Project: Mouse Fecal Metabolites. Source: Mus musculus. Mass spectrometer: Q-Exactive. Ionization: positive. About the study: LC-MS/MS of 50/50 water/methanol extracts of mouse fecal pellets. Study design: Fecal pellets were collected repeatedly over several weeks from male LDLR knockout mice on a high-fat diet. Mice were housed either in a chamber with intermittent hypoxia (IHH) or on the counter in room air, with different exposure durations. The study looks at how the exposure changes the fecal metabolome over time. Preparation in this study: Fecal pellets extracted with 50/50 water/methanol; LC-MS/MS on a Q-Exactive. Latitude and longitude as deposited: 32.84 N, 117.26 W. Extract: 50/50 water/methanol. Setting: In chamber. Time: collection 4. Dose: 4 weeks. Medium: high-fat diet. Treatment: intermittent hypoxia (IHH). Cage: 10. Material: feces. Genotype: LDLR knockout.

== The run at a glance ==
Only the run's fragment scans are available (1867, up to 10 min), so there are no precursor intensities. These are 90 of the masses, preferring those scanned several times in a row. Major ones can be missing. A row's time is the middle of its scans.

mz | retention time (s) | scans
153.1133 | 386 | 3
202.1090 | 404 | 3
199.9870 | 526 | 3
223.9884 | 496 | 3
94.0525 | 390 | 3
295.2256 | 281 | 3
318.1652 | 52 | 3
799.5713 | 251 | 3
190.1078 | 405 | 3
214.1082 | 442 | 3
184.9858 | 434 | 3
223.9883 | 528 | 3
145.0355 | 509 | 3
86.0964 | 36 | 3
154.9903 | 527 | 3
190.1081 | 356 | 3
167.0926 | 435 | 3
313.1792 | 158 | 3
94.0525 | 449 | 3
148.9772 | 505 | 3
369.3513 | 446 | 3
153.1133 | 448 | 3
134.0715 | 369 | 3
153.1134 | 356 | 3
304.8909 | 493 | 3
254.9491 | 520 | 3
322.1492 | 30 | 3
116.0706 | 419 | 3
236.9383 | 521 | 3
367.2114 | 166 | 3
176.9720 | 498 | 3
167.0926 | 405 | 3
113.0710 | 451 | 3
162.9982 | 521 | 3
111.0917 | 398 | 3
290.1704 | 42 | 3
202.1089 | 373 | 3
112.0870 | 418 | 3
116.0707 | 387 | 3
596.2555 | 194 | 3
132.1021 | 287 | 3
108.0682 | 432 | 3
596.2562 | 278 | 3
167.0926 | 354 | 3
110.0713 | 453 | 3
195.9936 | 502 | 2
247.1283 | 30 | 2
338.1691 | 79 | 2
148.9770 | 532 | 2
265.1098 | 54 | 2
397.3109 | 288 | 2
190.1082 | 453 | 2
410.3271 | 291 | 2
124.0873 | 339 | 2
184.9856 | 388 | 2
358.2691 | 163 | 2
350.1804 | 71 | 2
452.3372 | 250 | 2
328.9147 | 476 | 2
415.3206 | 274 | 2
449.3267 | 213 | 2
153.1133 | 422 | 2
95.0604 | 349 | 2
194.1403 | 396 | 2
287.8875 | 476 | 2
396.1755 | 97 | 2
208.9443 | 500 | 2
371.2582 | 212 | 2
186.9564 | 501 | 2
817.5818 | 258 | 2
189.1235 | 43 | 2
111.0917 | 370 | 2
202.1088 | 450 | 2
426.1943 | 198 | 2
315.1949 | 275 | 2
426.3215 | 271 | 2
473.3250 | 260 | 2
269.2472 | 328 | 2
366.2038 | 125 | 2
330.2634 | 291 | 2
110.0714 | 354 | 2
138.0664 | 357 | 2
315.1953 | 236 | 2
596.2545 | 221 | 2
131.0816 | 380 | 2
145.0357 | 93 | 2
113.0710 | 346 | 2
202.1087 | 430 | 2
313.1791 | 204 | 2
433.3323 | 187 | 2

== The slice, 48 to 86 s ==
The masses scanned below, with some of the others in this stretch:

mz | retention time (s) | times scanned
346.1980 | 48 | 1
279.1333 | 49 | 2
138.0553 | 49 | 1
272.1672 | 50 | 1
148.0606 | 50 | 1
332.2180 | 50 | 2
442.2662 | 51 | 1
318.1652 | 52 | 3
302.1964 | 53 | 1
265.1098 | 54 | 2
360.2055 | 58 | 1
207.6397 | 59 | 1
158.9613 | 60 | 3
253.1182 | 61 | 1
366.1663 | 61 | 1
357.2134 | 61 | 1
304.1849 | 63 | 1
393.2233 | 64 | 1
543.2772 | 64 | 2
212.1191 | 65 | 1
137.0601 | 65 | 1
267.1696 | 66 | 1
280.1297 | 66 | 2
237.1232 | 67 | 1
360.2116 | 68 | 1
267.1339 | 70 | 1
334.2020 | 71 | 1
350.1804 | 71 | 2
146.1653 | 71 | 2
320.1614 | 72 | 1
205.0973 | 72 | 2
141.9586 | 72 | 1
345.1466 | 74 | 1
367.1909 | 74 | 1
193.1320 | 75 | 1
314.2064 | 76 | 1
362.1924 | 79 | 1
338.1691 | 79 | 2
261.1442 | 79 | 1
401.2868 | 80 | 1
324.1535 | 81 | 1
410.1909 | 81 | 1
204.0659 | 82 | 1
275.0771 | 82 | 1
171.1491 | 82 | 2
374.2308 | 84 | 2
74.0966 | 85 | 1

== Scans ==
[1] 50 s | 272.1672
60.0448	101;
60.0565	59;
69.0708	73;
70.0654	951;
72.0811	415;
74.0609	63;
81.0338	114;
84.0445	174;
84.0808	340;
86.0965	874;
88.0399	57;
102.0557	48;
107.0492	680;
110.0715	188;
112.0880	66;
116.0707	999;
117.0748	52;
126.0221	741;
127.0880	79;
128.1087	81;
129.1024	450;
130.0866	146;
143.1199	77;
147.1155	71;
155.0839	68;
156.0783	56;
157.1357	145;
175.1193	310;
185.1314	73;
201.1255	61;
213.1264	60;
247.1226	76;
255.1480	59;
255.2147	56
By mass alone: 116.0707 C5H10NO2+, 88.0399 C3H6NO2+, 86.0965 C5H12N+, 84.0808 C5H10N+, 84.0445 C4H6NO+, 74.0609 C3H8NO+, 72.0811 C4H10N+, 70.0654 C4H8N+, 69.0708 C5H9+, 60.0448 C2H6NO+. Formula candidates: C14H26NO2S+ 0.22. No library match.

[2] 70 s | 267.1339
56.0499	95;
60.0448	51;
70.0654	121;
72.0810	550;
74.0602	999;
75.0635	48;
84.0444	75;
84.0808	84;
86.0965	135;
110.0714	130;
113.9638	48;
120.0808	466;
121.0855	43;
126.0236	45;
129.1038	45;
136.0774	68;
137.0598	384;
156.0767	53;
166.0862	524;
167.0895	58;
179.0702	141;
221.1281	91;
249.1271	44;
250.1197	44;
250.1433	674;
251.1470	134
Likely H-Thr-Phe-OH, CC(O)C(N)C(=O)NC(Cc1ccccc1)C(=O)O or a close isomer (C13H18N2O4, [M+H]+). Confidence 0.80. Class: Carboxylic acids and derivatives.
Annotated peaks: m/z 56.0499 C3H6N+; m/z 60.0448 C2H6NO+; m/z 70.0654 C4H8N+; m/z 72.0810 C4H10N+; m/z 74.0602 C3H8NO+; m/z 84.0444 C4H6NO+; m/z 84.0808 C5H10N+; m/z 86.0965 C5H12N+; m/z 120.0808 C8H10N+; m/z 137.0598 C8H9O2+; m/z 166.0862 C9H12NO2+; m/z 179.0702 C10H11O3+ loss of C3H8N2O; m/z 221.1281 C12H17N2O2+ loss of CH2O2

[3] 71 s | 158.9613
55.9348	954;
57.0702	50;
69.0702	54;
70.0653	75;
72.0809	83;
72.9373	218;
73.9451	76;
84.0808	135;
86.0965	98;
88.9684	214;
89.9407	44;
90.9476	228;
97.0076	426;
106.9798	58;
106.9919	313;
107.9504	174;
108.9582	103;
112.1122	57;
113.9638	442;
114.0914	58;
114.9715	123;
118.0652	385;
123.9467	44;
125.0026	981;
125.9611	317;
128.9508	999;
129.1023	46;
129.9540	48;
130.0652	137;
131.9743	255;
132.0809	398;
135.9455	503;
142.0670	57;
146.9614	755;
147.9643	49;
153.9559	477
Reads as inorganic or metal-containing ion. Confidence 0.80.

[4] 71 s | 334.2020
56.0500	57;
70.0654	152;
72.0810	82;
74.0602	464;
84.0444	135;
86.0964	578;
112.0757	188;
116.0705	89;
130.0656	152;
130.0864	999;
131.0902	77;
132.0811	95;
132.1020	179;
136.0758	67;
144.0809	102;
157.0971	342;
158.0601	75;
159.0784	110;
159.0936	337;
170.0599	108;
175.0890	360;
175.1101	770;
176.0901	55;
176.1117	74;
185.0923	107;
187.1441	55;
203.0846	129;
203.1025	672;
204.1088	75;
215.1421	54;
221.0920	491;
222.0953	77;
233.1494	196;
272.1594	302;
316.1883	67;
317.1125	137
Tentative composition C16H32NO4S+. This spectrum alone may not be enough to confirm it.

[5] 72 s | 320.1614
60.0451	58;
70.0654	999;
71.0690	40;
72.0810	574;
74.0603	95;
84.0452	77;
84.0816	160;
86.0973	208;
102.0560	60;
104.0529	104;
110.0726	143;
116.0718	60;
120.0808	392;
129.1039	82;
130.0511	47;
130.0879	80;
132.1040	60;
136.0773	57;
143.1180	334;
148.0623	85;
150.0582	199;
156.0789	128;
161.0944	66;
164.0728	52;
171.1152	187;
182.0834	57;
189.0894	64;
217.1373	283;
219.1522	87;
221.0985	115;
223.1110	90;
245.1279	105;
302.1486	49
Tentative composition C16H22N3O4+. A better scan would help confirm this. Confidence 0.50.
Annotated peaks: m/z 60.0451 C2H6NO+; m/z 70.0654 C4H8N+; m/z 72.0810 C4H10N+; m/z 74.0603 C3H8NO+; m/z 84.0452 C4H6NO+; m/z 84.0816 C5H10N+; m/z 86.0973 C5H12N+; m/z 102.0560 C4H8NO2+; m/z 120.0808 C8H10N+; m/z 143.1180 C7H15N2O+; m/z 245.1279 C14H17N2O2+ loss of C2H5NO2; m/z 302.1486 C16H20N3O3+ loss of H2O

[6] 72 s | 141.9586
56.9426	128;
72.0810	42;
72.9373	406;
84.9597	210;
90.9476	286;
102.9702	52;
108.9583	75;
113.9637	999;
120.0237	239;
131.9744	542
Reads as inorganic or metal-containing ion. Confidence 0.80.

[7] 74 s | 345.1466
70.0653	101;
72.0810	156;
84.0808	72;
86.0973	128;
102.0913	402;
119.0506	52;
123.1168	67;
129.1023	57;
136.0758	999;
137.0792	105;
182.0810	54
Tentative composition C18H21N2O5+. A better scan would help confirm this. Confidence 0.53.
Possible structures for C18H20N2O5 [M+H]+ (probability): Tyr-Tyr, NC(Cc1ccc(O)cc1)C(=O)NC(Cc1ccc(O)cc1)C(=O)O (32%); not listed (68%)
Annotated peaks: m/z 70.0653 C4H8N+; m/z 72.0810 C4H10N+; m/z 84.0808 C5H10N+; m/z 86.0973 C5H12N+; m/z 102.0913 C5H12NO+; m/z 123.1168 C9H15+; m/z 129.1023 C6H13N2O+; m/z 136.0758 C8H10NO+; m/z 182.0810 C9H12NO3+

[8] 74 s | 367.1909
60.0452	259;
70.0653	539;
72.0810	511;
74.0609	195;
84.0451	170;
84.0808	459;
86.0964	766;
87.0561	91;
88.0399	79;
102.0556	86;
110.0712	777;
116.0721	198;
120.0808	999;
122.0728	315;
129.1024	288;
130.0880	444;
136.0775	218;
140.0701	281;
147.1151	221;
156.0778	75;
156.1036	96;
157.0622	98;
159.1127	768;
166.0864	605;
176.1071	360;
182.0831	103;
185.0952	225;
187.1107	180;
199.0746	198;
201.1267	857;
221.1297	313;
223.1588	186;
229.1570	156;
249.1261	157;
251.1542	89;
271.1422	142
By mass alone: 120.0808 C8H10N+, 102.0556 C4H8NO2+, 88.0399 C3H6NO2+, 87.0561 C3H7N2O+, 86.0964 C5H12N+, 84.0808 C5H10N+, 84.0451 C4H6NO+, 74.0609 C3H8NO+, 72.0810 C4H10N+, 70.0653 C4H8N+, 60.0452 C2H6NO+. No confident formula. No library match.

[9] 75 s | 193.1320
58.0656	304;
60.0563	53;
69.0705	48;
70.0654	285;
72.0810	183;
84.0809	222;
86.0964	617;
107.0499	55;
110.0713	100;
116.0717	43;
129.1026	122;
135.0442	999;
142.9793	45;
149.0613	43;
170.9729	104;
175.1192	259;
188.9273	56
Tentative composition C9H18N2NaO+. Another ion of the same compound would help confirm this. Confidence 0.61.
Annotated peaks: m/z 58.0656 C3H8N+; m/z 69.0705 C5H9+; m/z 70.0654 C4H8N+; m/z 72.0810 C4H10N+; m/z 84.0809 C5H10N+; m/z 86.0964 C5H12N+; m/z 129.1026 C6H13N2O+ loss of C3H5Na

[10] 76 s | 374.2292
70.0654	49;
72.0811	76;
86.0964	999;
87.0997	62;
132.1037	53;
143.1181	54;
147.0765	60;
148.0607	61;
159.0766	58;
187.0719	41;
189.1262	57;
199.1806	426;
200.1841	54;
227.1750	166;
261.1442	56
[M+H]+ of C17H31N3O6; a weak lead is Ile-Ile-Glu, CCC(C)C(N)C(=O)NC(C(=O)NC(CCC(=O)O)C(=O)O)C(C)CC or something close to it. Confidence 0.51.
Possible structures for C17H31N3O6 [M+H]+ (probability): Ile-Ile-Glu, CCC(C)C(N)C(=O)NC(C(=O)NC(CCC(=O)O)C(=O)O)C(C)CC (16%); Leu-Leu-Glu, CC(C)CC(N)C(=O)NC(CC(C)C)C(=O)NC(CCC(=O)O)C(=O)O (10%); Ile-Leu-Glu, CCC(C)C(N)C(=O)NC(CC(C)C)C(=O)NC(CCC(=O)O)C(=O)O (7%); Leu-Ile-Glu, CCC(C)C(NC(=O)C(N)CC(C)C)C(=O)NC(CCC(=O)O)C(=O)O (5%); not listed (62%)
Annotated peaks: m/z 70.0654 C4H8N+; m/z 72.0811 C4H10N+; m/z 86.0964 C5H12N+; m/z 143.1181 C7H15N2O+; m/z 147.0765 C5H11N2O3+; m/z 148.0607 C5H10NO4+; m/z 159.0766 C6H11N2O3+; m/z 187.0719 C7H11N2O4+; m/z 199.1806 C11H23N2O+; m/z 227.1750 C12H23N2O2+; m/z 261.1442 C11H21N2O5+

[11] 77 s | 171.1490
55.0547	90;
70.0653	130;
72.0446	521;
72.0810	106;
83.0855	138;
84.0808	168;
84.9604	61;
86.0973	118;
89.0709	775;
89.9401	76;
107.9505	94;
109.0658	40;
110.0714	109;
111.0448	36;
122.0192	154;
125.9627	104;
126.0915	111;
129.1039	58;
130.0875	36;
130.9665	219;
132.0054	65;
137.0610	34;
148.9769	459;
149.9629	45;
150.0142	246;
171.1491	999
Tentatively 3-Cyclohexyl-1,1-dimethylurea, CN(C)C(=O)NC1CCCCC1 (C9H18N2O, [M+H]+). Confidence 0.60.
Possible structures for C9H18N2O [M+H]+ (probability): 3-Cyclohexyl-1,1-dimethylurea, CN(C)C(=O)NC1CCCCC1 (60%); not listed (40%)
Annotated peaks: m/z 55.0547 C4H7+; m/z 70.0653 C4H8N+; m/z 72.0446 C3H6NO+ loss of C6H13N; m/z 72.0810 C4H10N+ loss of C5H9NO; m/z 83.0855 C6H11+ loss of C3H8N2O; m/z 84.0808 C5H10N+ loss of C4H9NO; m/z 86.0973 C5H12N+ loss of C4H7NO; m/z 89.0709 C3H9N2O+ loss of C6H10; m/z 126.0915 C7H12NO+ loss of C2H7N; m/z 171.1491 C9H19N2O+ precursor

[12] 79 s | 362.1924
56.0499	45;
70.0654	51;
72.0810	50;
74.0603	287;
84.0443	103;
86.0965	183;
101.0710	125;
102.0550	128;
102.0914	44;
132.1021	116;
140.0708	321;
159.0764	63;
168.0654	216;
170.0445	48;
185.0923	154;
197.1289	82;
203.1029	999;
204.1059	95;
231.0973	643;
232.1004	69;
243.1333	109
C15H28N3O7+; most likely C15H27N3O7 as [M+H]+. No structure assigned. Confidence 0.98. Class: Polypeptides.
Possible structures for C15H27N3O7 [M+H]+ (probability): Thr-Glu-Leu, CC(C)CC(NC(=O)C(CCC(=O)O)NC(=O)C(N)C(C)O)C(=O)O (25%); Thr-Glu-Ile, CCC(C)C(NC(=O)C(CCC(=O)O)NC(=O)C(N)C(C)O)C(=O)O (9%); not listed (66%)
Annotated peaks: m/z 56.0499 C3H6N+; m/z 70.0654 C4H8N+; m/z 72.0810 C4H10N+; m/z 74.0603 C3H8NO+; m/z 84.0443 C4H6NO+; m/z 86.0965 C5H12N+; m/z 101.0710 C4H9N2O+; m/z 102.0550 C4H8NO2+; m/z 102.0914 C5H12NO+; m/z 132.1021 C6H14NO2+; m/z 140.0708 C7H10NO2+; m/z 159.0764 C6H11N2O3+; m/z 168.0654 C8H10NO3+; m/z 170.0445 C7H8NO4+; m/z 185.0923 C8H13N2O3+; m/z 197.1289 C10H17N2O2+; m/z 203.1029 C8H15N2O4+; m/z 231.0973 C9H15N2O5+; m/z 243.1333 C11H19N2O4+

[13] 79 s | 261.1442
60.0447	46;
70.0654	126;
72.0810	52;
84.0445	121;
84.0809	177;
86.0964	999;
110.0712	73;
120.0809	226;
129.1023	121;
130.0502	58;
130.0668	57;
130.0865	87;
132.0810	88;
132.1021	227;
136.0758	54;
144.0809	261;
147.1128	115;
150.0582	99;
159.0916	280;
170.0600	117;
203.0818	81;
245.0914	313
[M+H]+ of C11H20N2O5; a weak lead is gamma-Glutamylleucine, CC(C)CC(NC(=O)CCC(N)C(=O)O)C(=O)O or something close to it. Confidence 0.50. Class: Carboxylic acids and derivatives.
Annotated peaks: m/z 60.0447 C2H6NO+; m/z 70.0654 C4H8N+; m/z 72.0810 C4H10N+; m/z 84.0445 C4H6NO+; m/z 84.0809 C5H10N+; m/z 86.0964 C5H12N+; m/z 120.0809 C8H10N+; m/z 129.1023 C6H13N2O+; m/z 130.0502 C5H8NO3+; m/z 130.0865 C6H12NO2+; m/z 132.0810 C9H10N+; m/z 132.1021 C6H14NO2+; m/z 136.0758 C8H10NO+; m/z 144.0809 C10H10N+; m/z 147.1128 C6H15N2O2+; m/z 159.0916 C10H11N2+

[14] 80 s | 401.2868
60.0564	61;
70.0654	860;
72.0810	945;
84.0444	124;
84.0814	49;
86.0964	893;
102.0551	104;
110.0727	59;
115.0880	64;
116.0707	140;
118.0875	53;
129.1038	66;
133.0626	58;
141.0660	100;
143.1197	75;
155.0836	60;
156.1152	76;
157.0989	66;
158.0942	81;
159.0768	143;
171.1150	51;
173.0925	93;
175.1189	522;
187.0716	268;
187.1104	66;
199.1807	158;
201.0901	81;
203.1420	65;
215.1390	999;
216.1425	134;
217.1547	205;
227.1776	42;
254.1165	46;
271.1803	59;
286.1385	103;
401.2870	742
Likely leucylleucylarginine, CC(C)CC(N)C(=O)NC(CC(C)C)C(=O)NC(CCCN=C(N)N)C(=O)O or a close isomer (C18H36N6O4, [M+H]+). Confidence 0.85. Class: Polypeptides.
Annotated peaks: m/z 70.0654 C4H8N+; m/z 72.0810 C4H10N+; m/z 84.0444 C4H6NO+; m/z 84.0814 C5H10N+; m/z 86.0964 C5H12N+; m/z 102.0551 C4H8NO2+; m/z 116.0707 C5H10NO2+; m/z 141.0660 C6H9N2O2+; m/z 159.0768 C6H11N2O3+; m/z 173.0925 C7H13N2O3+; m/z 175.1189 C6H15N4O2+; m/z 199.1807 C11H23N2O+; m/z 201.0901 C13H13O2+; m/z 215.1390 C10H19N2O3+; m/z 217.1547 C10H21N2O3+; m/z 401.2870 C18H37N6O4+ precursor

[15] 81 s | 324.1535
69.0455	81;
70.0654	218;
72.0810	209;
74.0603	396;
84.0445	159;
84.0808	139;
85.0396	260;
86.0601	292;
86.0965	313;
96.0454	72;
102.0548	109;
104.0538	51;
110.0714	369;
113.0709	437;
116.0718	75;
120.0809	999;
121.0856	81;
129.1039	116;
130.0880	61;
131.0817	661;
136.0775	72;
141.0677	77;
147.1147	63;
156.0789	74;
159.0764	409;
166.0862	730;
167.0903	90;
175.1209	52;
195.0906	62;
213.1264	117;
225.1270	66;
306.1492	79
[M+H]+ of C15H21N3O5; a weak lead is Gly-Thr-Phe, CC(O)C(NC(=O)CN)C(=O)NC(Cc1ccccc1)C(=O)O or something close to it. Confidence 0.63. Class: Carboxylic acids and derivatives.
Annotated peaks: m/z 69.0455 C3H5N2+; m/z 70.0654 C4H8N+; m/z 72.0810 C4H10N+; m/z 74.0603 C3H8NO+; m/z 84.0445 C4H6NO+; m/z 84.0808 C5H10N+; m/z 85.0396 C3H5N2O+; m/z 86.0601 C4H8NO+; m/z 86.0965 C5H12N+; m/z 96.0454 C5H6NO+; m/z 102.0548 C4H8NO2+; m/z 110.0714 C5H8N3+; m/z 113.0709 C5H9N2O+; m/z 120.0809 C8H10N+; m/z 131.0817 C5H11N2O2+; m/z 159.0764 C6H11N2O3+; m/z 166.0862 C9H12NO2+; m/z 195.0906 C13H11N2+; m/z 213.1264 C13H15N3+•

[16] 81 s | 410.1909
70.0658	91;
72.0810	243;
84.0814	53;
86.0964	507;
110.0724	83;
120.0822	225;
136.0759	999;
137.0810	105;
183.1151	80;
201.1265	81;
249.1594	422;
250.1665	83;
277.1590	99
C19H28N3O7+; most likely C19H27N3O7 as [M+H]+. No structure assigned. Confidence 0.97. Class: Polypeptides.
Possible structures for C19H27N3O7 [M+H]+ (probability): Leu-Tyr-Asp, CC(C)CC(N)C(=O)NC(Cc1ccc(O)cc1)C(=O)NC(CC(=O)O)C(=O)O (25%); Ile-Tyr-Asp, CCC(C)C(N)C(=O)NC(Cc1ccc(O)cc1)C(=O)NC(CC(=O)O)C(=O)O (6%); not listed (69%)
Annotated peaks: m/z 70.0658 C4H8N+; m/z 72.0810 C4H10N+; m/z 84.0814 C5H10N+; m/z 86.0964 C5H12N+; m/z 136.0759 C8H10NO+; m/z 201.1265 C14H17O+; m/z 249.1594 C14H21N2O2+; m/z 250.1665 C11H24NO5+

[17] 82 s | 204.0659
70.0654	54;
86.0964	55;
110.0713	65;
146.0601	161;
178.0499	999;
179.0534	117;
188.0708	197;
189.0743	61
Tentative composition C11H10NO3+. This spectrum alone may not be enough to confirm it. Confidence 0.61.
Possible structures for C11H9NO3 [M+H]+ (probability): Indole-3-pyrubate, O=C(O)C(=O)Cc1c[nH]c2ccccc12 (11%); 1H-indol-3-ylmethyl 2-oxoacetate, O=CC(=O)OCc1c[nH]c2ccccc12 (6%); not listed (83%)
Annotated peaks: m/z 146.0601 C9H8NO+ loss of C2H2O2; m/z 178.0499 C9H8NO3+ loss of C2H2

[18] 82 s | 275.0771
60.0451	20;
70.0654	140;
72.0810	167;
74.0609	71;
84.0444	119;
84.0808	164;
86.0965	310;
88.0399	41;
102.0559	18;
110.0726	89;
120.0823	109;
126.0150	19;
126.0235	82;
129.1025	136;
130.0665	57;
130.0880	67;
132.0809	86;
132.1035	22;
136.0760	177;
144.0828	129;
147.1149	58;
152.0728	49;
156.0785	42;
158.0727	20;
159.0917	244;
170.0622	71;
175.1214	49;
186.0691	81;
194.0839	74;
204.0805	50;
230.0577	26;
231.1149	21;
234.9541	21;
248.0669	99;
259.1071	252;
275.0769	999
Losses from the precursor: HCN to 248.0669. By mass alone: 102.0559 C4H8NO2+, 88.0399 C3H6NO2+, 84.0808 C5H10N+, 84.0444 C4H6NO+, 74.0609 C3H8NO+, 72.0810 C4H10N+, 70.0654 C4H8N+, 60.0451 C2H6NO+. No confident formula. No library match.

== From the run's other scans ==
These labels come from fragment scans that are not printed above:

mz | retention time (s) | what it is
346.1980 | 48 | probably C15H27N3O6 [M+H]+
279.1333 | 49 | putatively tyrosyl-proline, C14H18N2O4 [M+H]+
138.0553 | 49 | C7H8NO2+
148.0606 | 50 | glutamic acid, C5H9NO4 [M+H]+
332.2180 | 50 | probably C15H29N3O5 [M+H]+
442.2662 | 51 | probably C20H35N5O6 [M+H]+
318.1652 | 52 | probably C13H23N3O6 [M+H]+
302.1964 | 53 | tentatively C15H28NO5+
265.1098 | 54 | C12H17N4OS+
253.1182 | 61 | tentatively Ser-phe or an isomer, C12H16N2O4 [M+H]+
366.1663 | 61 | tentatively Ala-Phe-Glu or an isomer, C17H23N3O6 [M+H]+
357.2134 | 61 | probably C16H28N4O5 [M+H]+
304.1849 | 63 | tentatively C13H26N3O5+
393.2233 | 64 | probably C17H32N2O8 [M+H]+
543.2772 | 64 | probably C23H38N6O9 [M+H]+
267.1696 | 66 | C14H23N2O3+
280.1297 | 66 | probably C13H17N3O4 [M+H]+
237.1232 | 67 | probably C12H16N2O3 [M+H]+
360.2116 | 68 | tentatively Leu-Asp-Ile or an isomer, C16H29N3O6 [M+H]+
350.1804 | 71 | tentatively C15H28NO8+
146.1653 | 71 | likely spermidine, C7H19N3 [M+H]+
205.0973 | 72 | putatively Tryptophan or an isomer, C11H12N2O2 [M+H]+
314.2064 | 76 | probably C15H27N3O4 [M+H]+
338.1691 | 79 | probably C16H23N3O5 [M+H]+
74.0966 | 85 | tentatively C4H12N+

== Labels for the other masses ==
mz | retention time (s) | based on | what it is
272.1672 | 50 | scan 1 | not assigned
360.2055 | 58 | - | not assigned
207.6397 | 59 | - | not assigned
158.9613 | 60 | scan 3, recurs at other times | probably an inorganic or metal-containing ion (perhaps background, or a peak's tail)
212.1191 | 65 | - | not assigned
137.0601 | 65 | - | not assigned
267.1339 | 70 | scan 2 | likely H-Thr-Phe-OH or an isomer, C13H18N2O4 [M+H]+
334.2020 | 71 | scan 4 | tentatively C16H32NO4S+
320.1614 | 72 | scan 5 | tentatively C16H22N3O4+
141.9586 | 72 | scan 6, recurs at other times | probably an inorganic or metal-containing ion (perhaps background, or a peak's tail)
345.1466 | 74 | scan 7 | tentatively C18H21N2O5+
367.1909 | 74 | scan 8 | not assigned
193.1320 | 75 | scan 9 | tentatively C9H18N2NaO+
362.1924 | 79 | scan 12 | probably C15H27N3O7 [M+H]+
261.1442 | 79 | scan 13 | tentatively gamma-Glutamylleucine or an isomer, C11H20N2O5 [M+H]+
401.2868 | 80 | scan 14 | likely leucylleucylarginine or an isomer, C18H36N6O4 [M+H]+
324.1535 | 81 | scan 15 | tentatively Gly-Thr-Phe or an isomer, C15H21N3O5 [M+H]+
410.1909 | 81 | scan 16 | probably C19H27N3O7 [M+H]+
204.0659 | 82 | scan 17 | tentatively C11H10NO3+
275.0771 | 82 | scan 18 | not assigned
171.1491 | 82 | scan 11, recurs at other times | tentatively 3-Cyclohexyl-1,1-dimethylurea, C9H18N2O [M+H]+ (perhaps background, or a peak's tail)
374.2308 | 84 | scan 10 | tentatively Ile-Ile-Glu or an isomer, C17H31N3O6 [M+H]+